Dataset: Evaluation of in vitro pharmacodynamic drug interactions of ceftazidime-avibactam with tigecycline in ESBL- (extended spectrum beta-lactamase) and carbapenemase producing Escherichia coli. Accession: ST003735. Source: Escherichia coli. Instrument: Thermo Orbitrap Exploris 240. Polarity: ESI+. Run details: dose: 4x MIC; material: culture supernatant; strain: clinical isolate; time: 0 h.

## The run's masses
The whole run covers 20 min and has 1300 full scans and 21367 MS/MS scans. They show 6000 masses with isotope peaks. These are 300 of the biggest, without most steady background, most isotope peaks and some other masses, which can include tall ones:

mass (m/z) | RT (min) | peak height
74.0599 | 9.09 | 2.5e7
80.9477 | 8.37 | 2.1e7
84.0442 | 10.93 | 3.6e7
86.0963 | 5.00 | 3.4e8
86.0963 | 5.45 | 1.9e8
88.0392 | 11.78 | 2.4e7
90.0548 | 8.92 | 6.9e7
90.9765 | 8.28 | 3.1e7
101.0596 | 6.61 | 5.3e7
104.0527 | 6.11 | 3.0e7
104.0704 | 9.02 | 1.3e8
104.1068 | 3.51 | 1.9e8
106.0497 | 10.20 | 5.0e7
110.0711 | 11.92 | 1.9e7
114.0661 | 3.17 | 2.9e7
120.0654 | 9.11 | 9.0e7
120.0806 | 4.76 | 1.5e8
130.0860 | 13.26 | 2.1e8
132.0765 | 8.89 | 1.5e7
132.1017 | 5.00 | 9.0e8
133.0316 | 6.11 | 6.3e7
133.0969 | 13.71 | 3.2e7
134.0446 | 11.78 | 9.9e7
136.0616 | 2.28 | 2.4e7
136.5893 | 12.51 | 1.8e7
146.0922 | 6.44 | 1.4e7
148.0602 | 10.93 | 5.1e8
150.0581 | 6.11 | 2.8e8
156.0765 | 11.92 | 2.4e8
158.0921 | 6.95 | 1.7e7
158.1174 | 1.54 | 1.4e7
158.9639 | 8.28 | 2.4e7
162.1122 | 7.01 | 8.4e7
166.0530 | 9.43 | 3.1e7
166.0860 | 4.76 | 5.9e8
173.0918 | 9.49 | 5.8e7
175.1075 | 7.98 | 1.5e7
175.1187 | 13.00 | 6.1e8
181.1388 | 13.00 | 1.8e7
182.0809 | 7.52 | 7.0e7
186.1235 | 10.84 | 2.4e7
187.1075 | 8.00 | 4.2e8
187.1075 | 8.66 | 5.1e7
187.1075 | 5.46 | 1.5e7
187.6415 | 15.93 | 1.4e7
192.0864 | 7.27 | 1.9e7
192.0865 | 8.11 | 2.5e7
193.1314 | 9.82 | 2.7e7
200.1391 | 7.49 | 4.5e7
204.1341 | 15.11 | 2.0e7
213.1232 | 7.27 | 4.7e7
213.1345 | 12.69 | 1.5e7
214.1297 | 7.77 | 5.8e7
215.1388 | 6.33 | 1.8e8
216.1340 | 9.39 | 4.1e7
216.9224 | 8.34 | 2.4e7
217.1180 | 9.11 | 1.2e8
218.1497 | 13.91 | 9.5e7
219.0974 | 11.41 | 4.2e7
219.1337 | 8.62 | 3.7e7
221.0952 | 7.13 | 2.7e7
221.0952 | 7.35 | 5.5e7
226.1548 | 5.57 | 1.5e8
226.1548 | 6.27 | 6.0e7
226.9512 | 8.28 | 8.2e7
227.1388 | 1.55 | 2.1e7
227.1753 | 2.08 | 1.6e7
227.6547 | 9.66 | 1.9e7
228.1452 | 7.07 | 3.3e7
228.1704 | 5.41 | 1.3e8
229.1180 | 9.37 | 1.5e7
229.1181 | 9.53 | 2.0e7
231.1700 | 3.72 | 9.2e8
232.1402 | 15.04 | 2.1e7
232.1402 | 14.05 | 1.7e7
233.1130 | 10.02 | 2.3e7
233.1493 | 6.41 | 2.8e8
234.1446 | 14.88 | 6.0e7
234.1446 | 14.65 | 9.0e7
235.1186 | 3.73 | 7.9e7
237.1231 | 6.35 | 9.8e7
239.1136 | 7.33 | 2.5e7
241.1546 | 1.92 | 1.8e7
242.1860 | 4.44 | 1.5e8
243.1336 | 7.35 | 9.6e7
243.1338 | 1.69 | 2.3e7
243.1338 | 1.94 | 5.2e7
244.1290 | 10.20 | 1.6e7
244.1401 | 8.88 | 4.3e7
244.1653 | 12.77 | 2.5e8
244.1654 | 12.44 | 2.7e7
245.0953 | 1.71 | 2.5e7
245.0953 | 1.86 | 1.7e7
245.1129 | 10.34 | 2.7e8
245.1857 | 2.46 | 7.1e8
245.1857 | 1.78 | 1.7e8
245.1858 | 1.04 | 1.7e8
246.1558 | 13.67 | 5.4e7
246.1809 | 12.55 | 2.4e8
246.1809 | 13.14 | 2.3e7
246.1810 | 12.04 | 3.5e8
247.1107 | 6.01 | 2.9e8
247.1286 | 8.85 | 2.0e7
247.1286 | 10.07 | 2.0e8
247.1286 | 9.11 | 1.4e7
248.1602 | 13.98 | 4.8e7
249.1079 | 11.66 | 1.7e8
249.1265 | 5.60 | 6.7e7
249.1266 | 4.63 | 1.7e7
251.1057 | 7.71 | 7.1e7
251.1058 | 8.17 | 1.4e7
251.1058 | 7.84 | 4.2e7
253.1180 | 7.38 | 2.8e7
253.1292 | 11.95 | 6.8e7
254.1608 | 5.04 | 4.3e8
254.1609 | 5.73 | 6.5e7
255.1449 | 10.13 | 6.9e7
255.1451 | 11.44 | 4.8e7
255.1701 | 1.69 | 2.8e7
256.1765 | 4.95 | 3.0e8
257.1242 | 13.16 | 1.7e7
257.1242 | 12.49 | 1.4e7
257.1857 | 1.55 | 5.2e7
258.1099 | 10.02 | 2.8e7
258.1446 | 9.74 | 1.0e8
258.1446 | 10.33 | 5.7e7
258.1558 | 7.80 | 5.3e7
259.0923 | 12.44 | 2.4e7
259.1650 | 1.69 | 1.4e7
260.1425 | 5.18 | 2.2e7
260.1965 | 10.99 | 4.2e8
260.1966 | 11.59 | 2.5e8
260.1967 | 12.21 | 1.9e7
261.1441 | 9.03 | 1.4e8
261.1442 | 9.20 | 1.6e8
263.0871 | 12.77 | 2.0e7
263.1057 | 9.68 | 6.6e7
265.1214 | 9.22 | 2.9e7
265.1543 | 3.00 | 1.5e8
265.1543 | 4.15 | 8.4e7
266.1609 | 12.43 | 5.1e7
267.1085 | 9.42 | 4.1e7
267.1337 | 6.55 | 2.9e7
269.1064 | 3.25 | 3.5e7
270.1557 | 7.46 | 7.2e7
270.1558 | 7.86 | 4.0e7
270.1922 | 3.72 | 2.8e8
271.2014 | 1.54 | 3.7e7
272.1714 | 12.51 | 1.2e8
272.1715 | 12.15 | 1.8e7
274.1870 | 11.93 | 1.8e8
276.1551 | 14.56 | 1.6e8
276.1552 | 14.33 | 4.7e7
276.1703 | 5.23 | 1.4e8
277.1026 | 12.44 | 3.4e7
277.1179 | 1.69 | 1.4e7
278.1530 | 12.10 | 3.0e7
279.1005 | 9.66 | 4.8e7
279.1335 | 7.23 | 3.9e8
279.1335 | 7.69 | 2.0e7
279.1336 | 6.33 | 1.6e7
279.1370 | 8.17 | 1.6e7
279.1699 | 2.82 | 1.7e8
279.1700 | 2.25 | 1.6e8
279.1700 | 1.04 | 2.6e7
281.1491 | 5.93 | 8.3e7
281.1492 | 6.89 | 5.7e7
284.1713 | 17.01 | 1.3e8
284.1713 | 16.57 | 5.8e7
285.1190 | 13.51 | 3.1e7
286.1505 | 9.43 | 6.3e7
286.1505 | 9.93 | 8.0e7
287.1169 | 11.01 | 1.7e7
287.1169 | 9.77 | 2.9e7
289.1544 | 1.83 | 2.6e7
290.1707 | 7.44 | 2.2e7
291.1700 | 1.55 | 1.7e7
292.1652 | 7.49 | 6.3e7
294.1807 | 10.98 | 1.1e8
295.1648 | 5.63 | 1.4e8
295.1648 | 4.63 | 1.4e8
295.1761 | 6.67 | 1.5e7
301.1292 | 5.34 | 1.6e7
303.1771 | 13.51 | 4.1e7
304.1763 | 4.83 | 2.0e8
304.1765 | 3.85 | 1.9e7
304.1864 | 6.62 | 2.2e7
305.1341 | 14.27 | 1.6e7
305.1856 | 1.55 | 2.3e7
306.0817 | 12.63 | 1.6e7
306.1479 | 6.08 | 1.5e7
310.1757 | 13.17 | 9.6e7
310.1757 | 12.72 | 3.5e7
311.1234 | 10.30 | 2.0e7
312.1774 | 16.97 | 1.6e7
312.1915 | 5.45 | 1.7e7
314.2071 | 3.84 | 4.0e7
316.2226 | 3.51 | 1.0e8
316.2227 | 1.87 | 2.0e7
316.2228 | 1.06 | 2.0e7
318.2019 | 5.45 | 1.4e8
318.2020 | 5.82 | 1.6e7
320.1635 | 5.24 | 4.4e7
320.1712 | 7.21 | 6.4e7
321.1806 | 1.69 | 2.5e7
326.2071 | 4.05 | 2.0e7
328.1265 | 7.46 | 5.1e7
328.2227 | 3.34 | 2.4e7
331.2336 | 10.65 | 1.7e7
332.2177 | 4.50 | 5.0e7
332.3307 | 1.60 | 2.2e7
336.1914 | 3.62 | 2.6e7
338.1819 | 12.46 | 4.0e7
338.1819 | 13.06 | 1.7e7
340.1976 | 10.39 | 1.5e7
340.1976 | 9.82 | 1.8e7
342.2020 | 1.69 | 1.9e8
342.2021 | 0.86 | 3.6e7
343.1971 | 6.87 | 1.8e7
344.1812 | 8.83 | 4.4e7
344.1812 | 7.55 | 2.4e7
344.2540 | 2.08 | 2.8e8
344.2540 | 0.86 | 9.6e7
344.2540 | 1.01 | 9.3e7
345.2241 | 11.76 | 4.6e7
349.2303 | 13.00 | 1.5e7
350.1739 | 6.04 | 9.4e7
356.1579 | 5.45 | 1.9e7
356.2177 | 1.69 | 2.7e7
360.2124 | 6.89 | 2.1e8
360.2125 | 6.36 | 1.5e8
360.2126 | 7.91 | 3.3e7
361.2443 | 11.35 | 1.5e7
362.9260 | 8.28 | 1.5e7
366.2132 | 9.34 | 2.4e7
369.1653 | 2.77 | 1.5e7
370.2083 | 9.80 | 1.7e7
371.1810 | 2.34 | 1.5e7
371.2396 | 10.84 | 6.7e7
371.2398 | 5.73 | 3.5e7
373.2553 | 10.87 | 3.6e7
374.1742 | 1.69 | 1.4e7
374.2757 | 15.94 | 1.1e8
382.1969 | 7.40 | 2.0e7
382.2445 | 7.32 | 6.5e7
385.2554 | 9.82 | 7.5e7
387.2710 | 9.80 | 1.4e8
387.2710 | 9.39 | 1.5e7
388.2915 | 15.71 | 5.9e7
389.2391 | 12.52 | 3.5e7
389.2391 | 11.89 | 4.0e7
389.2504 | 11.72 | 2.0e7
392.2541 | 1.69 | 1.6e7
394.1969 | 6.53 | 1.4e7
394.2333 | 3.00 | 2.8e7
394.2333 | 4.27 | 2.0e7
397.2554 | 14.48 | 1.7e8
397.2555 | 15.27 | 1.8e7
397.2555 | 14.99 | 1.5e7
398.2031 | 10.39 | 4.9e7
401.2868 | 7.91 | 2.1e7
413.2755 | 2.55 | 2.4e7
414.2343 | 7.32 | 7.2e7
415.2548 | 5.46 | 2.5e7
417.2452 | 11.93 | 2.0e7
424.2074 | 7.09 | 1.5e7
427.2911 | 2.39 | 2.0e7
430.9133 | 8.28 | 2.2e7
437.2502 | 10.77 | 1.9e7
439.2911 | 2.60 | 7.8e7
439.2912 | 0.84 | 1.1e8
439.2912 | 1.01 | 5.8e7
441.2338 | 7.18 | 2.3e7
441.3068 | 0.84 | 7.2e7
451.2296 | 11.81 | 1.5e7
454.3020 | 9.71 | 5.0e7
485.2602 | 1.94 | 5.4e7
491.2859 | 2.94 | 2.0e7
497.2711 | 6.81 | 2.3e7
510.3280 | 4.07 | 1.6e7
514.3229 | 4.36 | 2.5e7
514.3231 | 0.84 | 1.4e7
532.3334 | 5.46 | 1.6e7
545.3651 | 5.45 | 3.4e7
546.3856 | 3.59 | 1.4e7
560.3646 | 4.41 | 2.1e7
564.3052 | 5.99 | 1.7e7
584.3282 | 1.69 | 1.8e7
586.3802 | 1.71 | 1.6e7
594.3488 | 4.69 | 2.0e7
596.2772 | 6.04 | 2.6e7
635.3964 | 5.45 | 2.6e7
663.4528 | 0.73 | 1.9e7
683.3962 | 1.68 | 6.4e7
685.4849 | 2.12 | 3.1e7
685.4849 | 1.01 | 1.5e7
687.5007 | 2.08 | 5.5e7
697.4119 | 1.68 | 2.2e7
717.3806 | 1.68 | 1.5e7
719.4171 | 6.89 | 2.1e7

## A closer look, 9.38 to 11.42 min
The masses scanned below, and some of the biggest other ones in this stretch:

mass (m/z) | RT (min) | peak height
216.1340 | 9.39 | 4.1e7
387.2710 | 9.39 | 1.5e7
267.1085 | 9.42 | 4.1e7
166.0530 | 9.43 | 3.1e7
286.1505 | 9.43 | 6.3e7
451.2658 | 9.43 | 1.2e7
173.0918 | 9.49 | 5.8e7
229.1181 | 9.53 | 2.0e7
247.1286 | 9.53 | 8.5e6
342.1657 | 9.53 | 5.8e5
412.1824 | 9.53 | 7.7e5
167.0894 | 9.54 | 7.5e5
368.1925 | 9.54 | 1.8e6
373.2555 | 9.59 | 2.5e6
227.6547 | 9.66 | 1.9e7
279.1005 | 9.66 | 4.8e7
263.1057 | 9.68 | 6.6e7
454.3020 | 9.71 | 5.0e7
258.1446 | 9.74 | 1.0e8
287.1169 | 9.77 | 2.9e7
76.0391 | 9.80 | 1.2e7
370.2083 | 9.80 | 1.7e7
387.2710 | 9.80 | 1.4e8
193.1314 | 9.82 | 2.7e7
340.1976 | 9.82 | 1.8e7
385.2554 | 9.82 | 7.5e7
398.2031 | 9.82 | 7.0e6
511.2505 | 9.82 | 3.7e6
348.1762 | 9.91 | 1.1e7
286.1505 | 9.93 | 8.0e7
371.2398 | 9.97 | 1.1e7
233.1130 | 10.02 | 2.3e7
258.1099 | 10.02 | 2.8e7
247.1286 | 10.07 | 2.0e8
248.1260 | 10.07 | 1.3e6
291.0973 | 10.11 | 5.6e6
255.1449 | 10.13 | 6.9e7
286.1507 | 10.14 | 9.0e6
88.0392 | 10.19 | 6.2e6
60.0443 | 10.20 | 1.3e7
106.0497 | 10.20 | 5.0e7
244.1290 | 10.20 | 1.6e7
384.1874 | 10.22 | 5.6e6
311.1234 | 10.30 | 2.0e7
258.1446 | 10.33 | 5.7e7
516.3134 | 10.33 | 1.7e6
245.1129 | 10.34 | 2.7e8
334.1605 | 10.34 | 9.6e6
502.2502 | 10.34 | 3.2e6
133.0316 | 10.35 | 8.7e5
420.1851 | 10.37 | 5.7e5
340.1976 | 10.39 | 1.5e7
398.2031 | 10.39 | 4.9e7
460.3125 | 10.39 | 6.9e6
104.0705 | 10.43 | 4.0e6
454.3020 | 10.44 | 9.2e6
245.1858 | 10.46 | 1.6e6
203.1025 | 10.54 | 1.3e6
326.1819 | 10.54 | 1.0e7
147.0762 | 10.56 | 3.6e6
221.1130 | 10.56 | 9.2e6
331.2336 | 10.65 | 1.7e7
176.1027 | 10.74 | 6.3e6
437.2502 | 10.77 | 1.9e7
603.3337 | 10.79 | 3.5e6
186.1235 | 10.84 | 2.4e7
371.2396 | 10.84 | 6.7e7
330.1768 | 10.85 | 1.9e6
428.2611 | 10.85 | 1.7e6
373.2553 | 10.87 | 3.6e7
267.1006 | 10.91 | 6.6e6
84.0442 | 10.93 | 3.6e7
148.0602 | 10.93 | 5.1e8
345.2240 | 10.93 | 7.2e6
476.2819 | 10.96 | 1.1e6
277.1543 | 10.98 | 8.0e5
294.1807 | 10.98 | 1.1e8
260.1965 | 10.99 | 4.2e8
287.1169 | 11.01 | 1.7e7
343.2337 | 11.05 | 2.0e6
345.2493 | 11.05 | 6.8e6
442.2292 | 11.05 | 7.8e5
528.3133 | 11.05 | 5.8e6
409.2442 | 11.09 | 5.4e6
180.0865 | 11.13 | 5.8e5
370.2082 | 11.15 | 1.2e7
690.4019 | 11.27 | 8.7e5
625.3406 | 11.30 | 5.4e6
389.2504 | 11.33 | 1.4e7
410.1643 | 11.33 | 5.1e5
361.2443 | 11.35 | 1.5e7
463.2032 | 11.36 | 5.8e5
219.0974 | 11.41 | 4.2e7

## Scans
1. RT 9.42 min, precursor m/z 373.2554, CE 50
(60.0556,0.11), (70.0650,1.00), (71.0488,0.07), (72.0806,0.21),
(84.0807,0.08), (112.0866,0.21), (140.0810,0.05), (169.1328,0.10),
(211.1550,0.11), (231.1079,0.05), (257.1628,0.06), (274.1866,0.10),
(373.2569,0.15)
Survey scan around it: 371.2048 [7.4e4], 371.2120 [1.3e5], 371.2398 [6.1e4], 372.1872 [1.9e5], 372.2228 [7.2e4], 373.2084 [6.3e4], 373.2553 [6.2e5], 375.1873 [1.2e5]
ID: Tentatively Arg-Val-Val, CC(C)C(NC(=O)C(NC(=O)C(N)CCCN=C(N)N)C(C)C)C(=O)O or a related isomer (C16H32N6O4, [M+H]+).

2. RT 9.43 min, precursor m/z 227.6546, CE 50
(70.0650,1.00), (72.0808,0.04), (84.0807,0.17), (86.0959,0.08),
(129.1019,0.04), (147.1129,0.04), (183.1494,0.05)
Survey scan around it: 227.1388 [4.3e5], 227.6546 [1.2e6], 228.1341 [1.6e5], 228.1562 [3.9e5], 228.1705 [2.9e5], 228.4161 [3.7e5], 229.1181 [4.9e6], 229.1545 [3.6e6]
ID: No confident match or formula.

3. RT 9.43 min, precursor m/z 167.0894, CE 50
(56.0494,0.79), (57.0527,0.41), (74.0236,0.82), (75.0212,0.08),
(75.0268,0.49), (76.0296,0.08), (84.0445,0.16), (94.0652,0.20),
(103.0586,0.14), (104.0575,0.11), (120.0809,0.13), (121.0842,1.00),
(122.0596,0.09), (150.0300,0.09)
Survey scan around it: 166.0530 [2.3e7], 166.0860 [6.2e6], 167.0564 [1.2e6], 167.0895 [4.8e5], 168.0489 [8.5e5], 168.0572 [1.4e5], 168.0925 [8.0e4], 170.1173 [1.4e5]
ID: Mass differences fit CH2O2 to 121.0842. Ion formula C9H12NO2+; adduct and structure open. The selected precursor is its M+1 isotope peak. The spectrum may be mixed.

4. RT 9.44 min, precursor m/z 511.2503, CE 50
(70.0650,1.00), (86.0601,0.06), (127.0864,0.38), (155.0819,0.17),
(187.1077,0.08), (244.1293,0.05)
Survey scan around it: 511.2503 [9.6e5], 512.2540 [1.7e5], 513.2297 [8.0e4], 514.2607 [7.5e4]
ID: Tentatively CC(NC(=O)C1CCCN1C(=O)CNC(=O)C1CC(O)CN1C(=O)C1CCCN1C(=O)CN)C(=O)O or a related isomer (C22H34N6O8, [M+H]+). Class: Polypeptides.

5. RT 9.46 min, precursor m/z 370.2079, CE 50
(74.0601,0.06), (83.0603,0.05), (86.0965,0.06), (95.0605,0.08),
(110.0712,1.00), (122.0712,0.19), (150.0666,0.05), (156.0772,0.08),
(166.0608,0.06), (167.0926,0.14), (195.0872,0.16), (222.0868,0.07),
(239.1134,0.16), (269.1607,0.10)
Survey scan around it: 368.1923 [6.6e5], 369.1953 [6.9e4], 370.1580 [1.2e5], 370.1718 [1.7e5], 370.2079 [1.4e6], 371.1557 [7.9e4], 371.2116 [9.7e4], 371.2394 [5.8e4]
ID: Tentatively CCC(C)C(NC(=O)C(Cc1cnc[nH]1)NC(=O)C(N)C(C)O)C(=O)O or a related isomer (C16H27N5O5, [M+H]+). Class: Polypeptides.

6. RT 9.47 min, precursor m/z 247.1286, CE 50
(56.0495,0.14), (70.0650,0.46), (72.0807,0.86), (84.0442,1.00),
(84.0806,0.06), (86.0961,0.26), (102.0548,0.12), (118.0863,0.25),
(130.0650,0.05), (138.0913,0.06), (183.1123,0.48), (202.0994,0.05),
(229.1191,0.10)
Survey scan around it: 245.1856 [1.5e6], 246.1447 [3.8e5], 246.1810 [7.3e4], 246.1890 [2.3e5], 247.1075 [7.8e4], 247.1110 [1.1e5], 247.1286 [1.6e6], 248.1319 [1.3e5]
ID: Mass differences fit H2O to 229.1191, CH2O2 + H2O to 183.1123, C5H7NO3 to 118.0863. Tentatively H-glu-val-oh, CC(C)C(NC(=O)C(N)CCC(=O)O)C(=O)O or a related isomer (C10H18N2O5, [M+H]+). Class: Carboxylic acids and derivatives.

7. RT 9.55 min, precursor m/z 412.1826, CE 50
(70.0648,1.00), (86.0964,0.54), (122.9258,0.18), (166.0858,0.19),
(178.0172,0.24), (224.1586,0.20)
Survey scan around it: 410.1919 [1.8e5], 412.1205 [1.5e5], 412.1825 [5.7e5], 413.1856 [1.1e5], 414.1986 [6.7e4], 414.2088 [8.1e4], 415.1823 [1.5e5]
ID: Small ions: 86.0964 C5H12N+, 70.0648 C4H8N+. Commonly read as 86.0964 (leucine or isoleucine immonium), 70.0648 (proline immonium), though other structures fit.

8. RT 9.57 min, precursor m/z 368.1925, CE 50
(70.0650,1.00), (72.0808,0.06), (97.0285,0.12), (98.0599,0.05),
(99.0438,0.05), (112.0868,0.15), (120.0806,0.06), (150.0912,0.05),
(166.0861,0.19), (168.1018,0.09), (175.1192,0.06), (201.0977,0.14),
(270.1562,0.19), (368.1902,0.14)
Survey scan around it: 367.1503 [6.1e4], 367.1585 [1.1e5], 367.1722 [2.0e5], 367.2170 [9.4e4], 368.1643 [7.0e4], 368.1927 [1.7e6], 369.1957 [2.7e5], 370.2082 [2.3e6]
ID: Ion C16H26N5O5+, likely [M+H]+ of C16H25N5O5; structure open.

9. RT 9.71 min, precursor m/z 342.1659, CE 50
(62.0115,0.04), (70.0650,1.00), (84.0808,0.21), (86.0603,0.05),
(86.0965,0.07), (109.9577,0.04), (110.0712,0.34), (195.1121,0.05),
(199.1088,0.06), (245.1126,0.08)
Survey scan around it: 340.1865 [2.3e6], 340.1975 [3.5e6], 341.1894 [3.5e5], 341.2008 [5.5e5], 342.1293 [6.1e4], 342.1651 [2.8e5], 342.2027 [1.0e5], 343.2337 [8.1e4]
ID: Ion C15H24N3O6+, likely [M+H]+ of C15H23N3O6; structure open.

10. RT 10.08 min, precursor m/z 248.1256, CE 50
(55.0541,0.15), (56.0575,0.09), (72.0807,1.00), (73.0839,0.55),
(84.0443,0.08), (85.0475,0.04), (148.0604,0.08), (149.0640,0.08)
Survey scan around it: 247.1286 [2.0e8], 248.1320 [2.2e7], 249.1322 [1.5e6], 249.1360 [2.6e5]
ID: Ion formula C12H19NNaO3+; adduct and structure open. Another ion of the same compound would help confirm this.

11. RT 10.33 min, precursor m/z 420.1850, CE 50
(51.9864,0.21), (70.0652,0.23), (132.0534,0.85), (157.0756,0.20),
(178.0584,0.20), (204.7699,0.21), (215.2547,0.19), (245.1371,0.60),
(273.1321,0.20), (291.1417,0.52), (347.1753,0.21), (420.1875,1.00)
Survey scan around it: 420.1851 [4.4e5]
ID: Ion C17H27N5NaO6+, likely [M+Na]+ of C17H27N5O6; structure open. Class: Polypeptides.

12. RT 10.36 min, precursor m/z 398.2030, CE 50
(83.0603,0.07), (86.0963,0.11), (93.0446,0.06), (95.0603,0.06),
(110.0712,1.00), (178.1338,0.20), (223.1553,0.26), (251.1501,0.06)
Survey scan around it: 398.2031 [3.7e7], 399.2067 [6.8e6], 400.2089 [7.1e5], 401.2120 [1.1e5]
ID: Appears at about the same time as scan 11, and together they fit one molecule, C17H27N5O6, as [M+Na]+ there and [M+H]+ here. Tentatively CCC(C)C(NC(=O)C(N)Cc1cnc[nH]1)C(=O)NC(CCC(=O)O)C(=O)O or a related isomer (C17H27N5O6, [M+H]+). Class: Polypeptides.
Ranked candidates for C17H27N5O6 [M+H]+: CCC(C)C(NC(=O)C(N)Cc1cnc[nH]1)C(=O)NC(CCC(=O)O)C(=O)O 40%; CC(C)CC(NC(=O)C(N)Cc1cnc[nH]1)C(=O)NC(CCC(=O)O)C(=O)O 8%; not listed 52%

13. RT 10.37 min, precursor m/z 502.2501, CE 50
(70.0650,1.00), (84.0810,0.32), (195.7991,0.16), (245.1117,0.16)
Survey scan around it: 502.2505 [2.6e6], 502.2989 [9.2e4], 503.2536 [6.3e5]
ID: Ion formula C21H36N5O9+; adduct and structure open. Class: Polypeptides.

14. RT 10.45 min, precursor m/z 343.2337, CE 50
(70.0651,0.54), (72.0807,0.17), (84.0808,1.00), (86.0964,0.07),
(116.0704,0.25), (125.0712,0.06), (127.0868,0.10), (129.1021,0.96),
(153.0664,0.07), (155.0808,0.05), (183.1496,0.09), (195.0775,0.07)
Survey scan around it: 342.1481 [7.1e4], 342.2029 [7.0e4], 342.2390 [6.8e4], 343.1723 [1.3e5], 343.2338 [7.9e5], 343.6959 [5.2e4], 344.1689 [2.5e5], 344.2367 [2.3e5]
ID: Tentatively Lys-Val-Pro, CC(C)C(NC(=O)C(N)CCCCN)C(=O)N1CCCC1C(=O)O or a related isomer (C16H30N4O4, [M+H]+). Class: Carboxylic acids and derivatives.
Ranked candidates for C16H30N4O4 [M+H]+: Lys-Val-Pro, CC(C)C(NC(=O)C(N)CCCCN)C(=O)N1CCCC1C(=O)O 38%; Val-Lys-Pro, CC(C)C(N)C(=O)NC(CCCCN)C(=O)N1CCCC1C(=O)O 3%; not listed 59%

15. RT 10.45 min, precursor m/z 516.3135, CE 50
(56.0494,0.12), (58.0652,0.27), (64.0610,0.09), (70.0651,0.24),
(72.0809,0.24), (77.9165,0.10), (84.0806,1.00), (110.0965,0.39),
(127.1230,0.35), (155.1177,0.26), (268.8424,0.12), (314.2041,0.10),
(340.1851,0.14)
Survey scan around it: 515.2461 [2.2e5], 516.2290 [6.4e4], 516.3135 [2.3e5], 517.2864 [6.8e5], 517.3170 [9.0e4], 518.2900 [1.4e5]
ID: Ion C22H42N7O7+, likely [M+H]+ of C22H41N7O7; structure open. Class: Polypeptides. This scan alone may not settle the call.
Ranked candidates for C22H41N7O7 [M+H]+: CCC(C)C(NC(=O)C(NC(=O)C(N)CCC(=O)O)C(C)C)C(=O)NC(CCCNC(=N)N)C(=O)O (in silico) 12%; not listed 88%

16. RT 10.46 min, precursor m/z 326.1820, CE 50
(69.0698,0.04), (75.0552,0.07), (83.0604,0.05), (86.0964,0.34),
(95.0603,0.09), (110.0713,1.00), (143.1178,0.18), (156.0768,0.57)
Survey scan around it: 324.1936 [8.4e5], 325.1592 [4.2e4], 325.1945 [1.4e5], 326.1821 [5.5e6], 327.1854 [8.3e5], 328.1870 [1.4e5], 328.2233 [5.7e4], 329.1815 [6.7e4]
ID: Tentatively CCC(C)C(NC(=O)CN)C(=O)NC(Cc1cnc[nH]1)C(=O)O or a related isomer (C14H23N5O4, [M+H]+). Class: Polypeptides.
Ranked candidates for C14H23N5O4 [M+H]+: CCC(C)C(NC(=O)CN)C(=O)NC(Cc1cnc[nH]1)C(=O)O 38%; CC(C)CC(NC(=O)CN)C(=O)NC(Cc1cnc[nH]1)C(=O)O 5%; not listed 57%

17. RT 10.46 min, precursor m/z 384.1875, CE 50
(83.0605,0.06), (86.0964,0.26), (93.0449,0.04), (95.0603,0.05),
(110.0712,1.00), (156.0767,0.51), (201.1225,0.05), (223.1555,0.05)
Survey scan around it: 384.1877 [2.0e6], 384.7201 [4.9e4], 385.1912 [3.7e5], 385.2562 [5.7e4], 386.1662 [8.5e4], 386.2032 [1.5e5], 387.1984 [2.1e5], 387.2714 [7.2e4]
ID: Tentatively CC(C)CC(NC(=O)C(N)Cc1cnc[nH]1)C(=O)NC(CC(=O)O)C(=O)O or a related isomer (C16H25N5O6, [M+H]+). Class: Polypeptides.
Ranked candidates for C16H25N5O6 [M+H]+: CC(C)CC(NC(=O)C(N)Cc1cnc[nH]1)C(=O)NC(CC(=O)O)C(=O)O 11%; CCC(C)C(NC(=O)C(N)Cc1cnc[nH]1)C(=O)NC(CC(=O)O)C(=O)O 6%; not listed 83%

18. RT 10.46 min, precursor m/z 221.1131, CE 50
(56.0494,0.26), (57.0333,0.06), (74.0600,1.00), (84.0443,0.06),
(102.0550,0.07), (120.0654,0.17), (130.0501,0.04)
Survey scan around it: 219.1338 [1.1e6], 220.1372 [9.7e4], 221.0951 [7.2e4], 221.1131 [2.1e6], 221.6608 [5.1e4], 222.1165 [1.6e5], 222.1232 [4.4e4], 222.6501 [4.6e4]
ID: Tentatively threonyl-threonine, CC(O)C(N)C(=O)NC(C(=O)O)C(C)O or a related isomer (C8H16N2O5, [M+H]+). Class: Carboxylic acids and derivatives.

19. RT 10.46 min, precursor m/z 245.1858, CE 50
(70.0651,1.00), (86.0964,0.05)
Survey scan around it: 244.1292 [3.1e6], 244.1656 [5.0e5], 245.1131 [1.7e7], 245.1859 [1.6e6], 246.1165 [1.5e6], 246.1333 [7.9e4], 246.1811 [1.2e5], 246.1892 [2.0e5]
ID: Ion C12H25N2O3+, likely [M+H]+ of C12H24N2O3; structure open. Class: Carboxylic acids and derivatives. The spectrum may be mixed.
Ranked candidates for C12H24N2O3 [M+H]+: Leucylleucine, CC(C)CC(N)C(=O)NC(CC(C)C)C(=O)O 21%; Ornithine-C7:0, CCCCCCC(=O)NC(CCCN)C(=O)O 4%; H-Leu-Ile-OH, CCC(C)C(NC(=O)C(N)CC(C)C)C(=O)O 4%; not listed 71%

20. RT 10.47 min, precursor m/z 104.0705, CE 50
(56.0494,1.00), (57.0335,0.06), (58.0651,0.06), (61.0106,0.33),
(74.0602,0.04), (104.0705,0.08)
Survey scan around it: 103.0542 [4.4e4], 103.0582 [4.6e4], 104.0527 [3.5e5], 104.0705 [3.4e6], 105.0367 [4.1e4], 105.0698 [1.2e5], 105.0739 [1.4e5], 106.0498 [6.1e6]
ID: Ion C4H10NO2+, likely [M+H]+ of C4H9NO2; structure open.
Ranked candidates for C4H9NO2 [M+H]+: (3-aminooxetan-3-yl)methanol, NC1(CO)COC1 11%; not listed 89%

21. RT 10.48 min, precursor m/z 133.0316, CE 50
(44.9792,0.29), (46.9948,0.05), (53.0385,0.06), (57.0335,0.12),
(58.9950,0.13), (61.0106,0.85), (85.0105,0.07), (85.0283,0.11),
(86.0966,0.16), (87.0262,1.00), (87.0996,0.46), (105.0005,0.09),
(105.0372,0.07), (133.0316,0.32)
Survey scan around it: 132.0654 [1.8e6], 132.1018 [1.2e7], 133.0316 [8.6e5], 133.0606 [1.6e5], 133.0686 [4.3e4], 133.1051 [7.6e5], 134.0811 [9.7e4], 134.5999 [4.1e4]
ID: Mass differences fit CH2O2 to 87.0262. Small ions: 85.0283 C4H5O2+, 57.0335 C3H5O+, 53.0385 C4H5+. The spectrum may be mixed.

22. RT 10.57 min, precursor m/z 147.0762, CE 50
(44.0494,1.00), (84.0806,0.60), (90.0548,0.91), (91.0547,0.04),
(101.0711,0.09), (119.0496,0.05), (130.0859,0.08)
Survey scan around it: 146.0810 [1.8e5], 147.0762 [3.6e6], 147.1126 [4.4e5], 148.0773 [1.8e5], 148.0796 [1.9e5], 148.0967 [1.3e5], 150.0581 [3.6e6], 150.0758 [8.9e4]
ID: Ion formula C5H11N2O3+; adduct and structure open. Class: Carboxylic acids and derivatives.

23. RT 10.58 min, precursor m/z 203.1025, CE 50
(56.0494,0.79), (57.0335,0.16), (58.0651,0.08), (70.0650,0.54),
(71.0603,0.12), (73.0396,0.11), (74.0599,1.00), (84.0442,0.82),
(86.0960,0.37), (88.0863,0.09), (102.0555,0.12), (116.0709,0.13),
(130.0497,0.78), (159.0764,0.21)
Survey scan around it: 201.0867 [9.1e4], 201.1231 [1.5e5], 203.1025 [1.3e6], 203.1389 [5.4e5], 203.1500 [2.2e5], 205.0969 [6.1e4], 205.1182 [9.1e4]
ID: Ion formula C8H15N2O4+; adduct and structure open. Class: Carboxylic acids and derivatives.

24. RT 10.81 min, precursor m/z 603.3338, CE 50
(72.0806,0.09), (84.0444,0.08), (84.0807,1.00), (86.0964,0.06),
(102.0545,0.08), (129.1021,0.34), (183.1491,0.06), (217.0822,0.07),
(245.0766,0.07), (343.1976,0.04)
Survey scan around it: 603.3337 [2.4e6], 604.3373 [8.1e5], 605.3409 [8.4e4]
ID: Ion C26H47N6O10+, likely [M+H]+ of C26H46N6O10; structure open.

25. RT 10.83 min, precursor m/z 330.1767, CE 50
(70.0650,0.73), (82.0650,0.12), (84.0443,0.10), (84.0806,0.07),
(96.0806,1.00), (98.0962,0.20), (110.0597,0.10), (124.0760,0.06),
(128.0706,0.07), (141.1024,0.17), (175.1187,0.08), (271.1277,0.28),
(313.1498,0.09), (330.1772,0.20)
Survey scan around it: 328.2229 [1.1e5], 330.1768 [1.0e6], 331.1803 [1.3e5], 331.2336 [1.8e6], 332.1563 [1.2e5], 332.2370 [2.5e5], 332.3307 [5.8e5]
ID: Tentative composition C13H24N5O5+.

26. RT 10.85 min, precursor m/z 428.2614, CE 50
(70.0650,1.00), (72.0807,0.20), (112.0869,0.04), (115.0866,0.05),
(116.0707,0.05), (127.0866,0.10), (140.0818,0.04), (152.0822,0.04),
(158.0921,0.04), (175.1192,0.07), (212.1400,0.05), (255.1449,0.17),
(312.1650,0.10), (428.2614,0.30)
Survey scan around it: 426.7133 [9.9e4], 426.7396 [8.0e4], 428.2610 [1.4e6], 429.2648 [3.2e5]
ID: Ion C18H34N7O5+, likely [M+H]+ of C18H33N7O5; structure open. Class: Polypeptides.
Ranked candidates for C18H33N7O5 [M+H]+: CC(C)C(N)C(=O)NCC(=O)N1CCCC1C(=O)NC(CCCNC(=N)N)C(=O)O (in silico) 11%; not listed 89%

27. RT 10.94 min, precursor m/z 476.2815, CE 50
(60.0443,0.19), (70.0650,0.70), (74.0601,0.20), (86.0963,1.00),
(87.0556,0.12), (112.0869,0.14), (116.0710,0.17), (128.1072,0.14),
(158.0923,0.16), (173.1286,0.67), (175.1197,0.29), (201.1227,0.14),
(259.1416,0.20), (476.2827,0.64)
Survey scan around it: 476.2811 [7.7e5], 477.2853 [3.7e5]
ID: Small ions: 173.1286 C8H17N2O2+, 86.0963 C5H12N+, 74.0601 C3H8NO+, 70.0650 C4H8N+, 60.0443 C2H6NO+. Commonly read as 86.0963 (leucine or isoleucine immonium), 70.0650 (proline immonium), though other structures fit.

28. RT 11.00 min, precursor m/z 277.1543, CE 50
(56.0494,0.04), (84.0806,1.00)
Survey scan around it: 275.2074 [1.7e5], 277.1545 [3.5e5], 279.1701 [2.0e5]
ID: Ion formula C15H21N2O3+; adduct and structure open. Class: Carboxylic acids and derivatives.

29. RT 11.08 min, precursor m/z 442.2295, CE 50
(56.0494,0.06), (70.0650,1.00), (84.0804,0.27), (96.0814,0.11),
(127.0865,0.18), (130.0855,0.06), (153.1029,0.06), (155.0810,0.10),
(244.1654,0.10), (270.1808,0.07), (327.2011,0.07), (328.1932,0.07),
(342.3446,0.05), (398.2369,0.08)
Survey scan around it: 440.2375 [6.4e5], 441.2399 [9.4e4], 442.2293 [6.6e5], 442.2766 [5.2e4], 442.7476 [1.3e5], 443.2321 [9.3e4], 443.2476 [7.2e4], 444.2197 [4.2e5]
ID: Tentative composition C19H32N5O7+.

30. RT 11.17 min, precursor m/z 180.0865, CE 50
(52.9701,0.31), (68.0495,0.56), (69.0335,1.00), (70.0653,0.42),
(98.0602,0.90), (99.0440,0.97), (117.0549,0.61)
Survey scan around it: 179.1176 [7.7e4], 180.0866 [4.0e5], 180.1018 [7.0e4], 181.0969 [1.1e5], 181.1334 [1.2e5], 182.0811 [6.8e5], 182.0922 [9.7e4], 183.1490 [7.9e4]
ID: Ion formula C6H14NO5+; adduct and structure open. Class: Carboxylic acids and derivatives.

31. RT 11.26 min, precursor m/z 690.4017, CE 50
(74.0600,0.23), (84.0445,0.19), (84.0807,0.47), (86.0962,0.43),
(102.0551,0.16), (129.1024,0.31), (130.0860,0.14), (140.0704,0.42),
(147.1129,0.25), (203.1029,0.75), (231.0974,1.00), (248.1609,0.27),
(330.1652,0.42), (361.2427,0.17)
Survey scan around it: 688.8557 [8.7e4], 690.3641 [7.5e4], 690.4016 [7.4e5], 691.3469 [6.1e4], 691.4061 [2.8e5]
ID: Ion formula C30H56N7O11+; adduct and structure open. Class: Carboxylic acids and derivatives.

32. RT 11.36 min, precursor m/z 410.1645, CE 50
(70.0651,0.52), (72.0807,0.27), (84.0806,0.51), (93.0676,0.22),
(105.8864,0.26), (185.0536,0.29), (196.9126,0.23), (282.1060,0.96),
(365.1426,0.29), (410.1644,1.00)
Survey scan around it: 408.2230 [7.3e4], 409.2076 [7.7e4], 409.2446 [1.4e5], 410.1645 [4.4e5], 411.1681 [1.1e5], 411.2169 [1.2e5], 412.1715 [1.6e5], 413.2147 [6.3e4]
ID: Ion C15H25N5NaO7+, likely [M+Na]+ of C15H25N5O7; structure open.

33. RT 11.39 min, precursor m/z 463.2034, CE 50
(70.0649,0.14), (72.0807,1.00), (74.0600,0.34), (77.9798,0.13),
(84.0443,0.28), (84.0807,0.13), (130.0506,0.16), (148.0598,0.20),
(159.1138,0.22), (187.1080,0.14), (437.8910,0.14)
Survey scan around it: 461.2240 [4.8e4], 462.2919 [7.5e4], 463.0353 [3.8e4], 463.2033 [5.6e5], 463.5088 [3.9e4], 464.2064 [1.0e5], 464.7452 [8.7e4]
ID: Ion C18H31N4O10+, likely [M+H]+ of C18H30N4O10; structure open.

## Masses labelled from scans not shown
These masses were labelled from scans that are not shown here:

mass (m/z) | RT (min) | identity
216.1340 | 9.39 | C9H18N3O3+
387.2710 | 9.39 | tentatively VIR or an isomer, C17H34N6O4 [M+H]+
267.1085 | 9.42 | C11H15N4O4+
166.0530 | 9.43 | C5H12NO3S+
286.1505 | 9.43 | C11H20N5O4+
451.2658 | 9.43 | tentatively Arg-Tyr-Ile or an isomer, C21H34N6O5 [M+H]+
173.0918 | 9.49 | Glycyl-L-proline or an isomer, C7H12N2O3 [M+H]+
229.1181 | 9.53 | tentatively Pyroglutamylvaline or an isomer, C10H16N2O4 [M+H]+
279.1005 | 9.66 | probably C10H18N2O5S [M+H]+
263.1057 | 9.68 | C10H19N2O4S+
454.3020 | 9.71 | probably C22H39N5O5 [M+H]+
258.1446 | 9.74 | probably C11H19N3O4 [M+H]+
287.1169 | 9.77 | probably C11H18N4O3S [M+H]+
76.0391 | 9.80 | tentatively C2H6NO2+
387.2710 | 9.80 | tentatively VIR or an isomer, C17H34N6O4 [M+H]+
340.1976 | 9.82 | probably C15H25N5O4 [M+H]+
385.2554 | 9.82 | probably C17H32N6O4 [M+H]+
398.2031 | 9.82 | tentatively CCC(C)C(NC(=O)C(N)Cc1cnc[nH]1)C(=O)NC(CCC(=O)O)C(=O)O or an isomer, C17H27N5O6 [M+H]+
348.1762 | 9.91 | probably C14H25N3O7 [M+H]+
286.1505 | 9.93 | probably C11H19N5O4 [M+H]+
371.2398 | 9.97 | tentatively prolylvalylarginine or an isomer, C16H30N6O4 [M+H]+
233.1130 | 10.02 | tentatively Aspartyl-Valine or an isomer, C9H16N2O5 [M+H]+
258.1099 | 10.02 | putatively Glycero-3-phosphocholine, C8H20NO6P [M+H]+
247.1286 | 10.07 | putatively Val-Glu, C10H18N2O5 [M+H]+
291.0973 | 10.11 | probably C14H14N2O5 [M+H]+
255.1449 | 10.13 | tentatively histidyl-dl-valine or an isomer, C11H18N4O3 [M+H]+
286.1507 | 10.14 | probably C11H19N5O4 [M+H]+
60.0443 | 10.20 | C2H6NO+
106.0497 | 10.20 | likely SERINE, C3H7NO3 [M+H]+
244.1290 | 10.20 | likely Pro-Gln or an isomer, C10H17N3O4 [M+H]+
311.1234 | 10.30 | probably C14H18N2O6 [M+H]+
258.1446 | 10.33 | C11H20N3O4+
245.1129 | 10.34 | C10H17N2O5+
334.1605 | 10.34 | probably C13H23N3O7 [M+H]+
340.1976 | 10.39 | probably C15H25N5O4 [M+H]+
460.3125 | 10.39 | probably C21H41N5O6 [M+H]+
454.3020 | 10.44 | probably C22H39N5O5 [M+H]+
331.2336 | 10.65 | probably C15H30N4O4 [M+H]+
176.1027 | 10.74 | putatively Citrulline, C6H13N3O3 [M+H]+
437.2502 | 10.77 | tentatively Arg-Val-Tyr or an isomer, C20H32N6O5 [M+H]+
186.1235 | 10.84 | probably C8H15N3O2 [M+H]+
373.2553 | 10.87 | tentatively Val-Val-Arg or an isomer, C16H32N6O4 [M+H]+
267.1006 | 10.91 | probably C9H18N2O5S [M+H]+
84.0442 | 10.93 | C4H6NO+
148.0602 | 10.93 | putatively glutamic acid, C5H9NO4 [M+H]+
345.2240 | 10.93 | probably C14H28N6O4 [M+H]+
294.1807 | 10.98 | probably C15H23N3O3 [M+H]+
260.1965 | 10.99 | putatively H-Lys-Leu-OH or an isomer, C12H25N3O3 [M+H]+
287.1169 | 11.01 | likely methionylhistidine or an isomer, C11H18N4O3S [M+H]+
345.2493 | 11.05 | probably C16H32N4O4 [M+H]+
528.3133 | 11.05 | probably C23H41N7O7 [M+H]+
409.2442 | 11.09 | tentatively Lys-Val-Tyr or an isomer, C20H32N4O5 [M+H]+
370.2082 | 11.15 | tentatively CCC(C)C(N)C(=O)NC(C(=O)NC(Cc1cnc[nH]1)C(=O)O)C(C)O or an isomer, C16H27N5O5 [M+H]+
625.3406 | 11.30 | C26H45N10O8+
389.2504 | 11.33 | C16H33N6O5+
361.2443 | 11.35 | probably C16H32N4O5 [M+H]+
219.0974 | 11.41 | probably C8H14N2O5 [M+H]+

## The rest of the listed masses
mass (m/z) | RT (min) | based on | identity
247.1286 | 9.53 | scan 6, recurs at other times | tentatively H-glu-val-oh or an isomer, C10H18N2O5 [M+H]+ (perhaps background, or a peak's tail)
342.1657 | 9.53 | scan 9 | probably C15H23N3O6 [M+H]+
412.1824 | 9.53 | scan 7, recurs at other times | not assigned (perhaps background, or a peak's tail)
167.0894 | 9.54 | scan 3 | perhaps an isotope peak of C9H12NO2+
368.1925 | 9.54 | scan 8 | probably C16H25N5O5 [M+H]+
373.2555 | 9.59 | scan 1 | tentatively Arg-Val-Val or an isomer, C16H32N6O4 [M+H]+
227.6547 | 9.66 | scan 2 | not assigned
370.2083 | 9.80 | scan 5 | tentatively CCC(C)C(NC(=O)C(Cc1cnc[nH]1)NC(=O)C(N)C(C)O)C(=O)O or an isomer, C16H27N5O5 [M+H]+
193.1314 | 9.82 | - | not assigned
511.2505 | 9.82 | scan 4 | tentatively CC(NC(=O)C1CCCN1C(=O)CNC(=O)C1CC(O)CN1C(=O)C1CCCN1C(=O)CN)C(=O)O or an isomer, C22H34N6O8 [M+H]+
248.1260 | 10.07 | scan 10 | probably C12H19NNaO3+
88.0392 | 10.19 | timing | probably [M+H-H2O]+ of the molecule that gives 106.0497 (likely SERINE)
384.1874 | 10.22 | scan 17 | tentatively CC(C)CC(NC(=O)C(N)Cc1cnc[nH]1)C(=O)NC(CC(=O)O)C(=O)O or an isomer, C16H25N5O6 [M+H]+
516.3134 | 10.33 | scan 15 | probably C22H41N7O7 [M+H]+
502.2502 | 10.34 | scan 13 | C21H36N5O9+
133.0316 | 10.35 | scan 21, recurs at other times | not assigned (perhaps background, or a peak's tail)
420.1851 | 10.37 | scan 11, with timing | probably [M+Na]+ of the molecule that gives 398.2031 (C17H27N5O6)
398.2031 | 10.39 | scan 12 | tentatively CCC(C)C(NC(=O)C(N)Cc1cnc[nH]1)C(=O)NC(CCC(=O)O)C(=O)O or an isomer, C17H27N5O6 [M+H]+
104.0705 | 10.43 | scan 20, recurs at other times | probably C4H9NO2 [M+H]+ (perhaps background, or a peak's tail)
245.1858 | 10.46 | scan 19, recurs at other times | probably C12H24N2O3 [M+H]+ (the spectrum may be mixed) (perhaps background, or a peak's tail)
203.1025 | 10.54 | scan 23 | C8H15N2O4+
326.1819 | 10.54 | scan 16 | tentatively CCC(C)C(NC(=O)CN)C(=O)NC(Cc1cnc[nH]1)C(=O)O or an isomer, C14H23N5O4 [M+H]+
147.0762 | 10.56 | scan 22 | C5H11N2O3+
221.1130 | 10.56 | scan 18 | tentatively threonyl-threonine or an isomer, C8H16N2O5 [M+H]+
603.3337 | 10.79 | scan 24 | probably C26H46N6O10 [M+H]+
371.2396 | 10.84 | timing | probably [2M+H]+ of the molecule that gives 186.1235 (C8H15N3O2)
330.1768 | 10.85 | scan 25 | tentatively C13H24N5O5+
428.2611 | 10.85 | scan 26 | probably C18H33N7O5 [M+H]+
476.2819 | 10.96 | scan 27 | not assigned
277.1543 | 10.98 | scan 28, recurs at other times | C15H21N2O3+ (perhaps background, or a peak's tail)
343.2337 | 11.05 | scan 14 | tentatively Lys-Val-Pro or an isomer, C16H30N4O4 [M+H]+
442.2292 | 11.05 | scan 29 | tentatively C19H32N5O7+
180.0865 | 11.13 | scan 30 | C6H14NO5+
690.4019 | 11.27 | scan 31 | C30H56N7O11+
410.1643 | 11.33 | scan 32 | probably C15H25N5O7 [M+Na]+
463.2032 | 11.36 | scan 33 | probably C18H30N4O10 [M+H]+

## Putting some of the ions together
- At 10.20 min, 2 masses probably come from one molecule, likely SERINE (C3H7NO3): 106.0497 [M+H]+ and 88.0392 [M+H-H2O]+.
- At 10.39 min, 2 masses probably come from one molecule, tentatively CCC(C)C(NC(=O)C(N)Cc1cnc[nH]1)C(=O)NC(CCC(=O)O)C(=O)O or an isomer (C17H27N5O6): 398.2031 [M+H]+ and 420.1851 [M+Na]+.
- At 10.84 min, 2 masses probably come from one molecule, C8H15N3O2: 186.1235 [M+H]+ and 371.2396 [2M+H]+.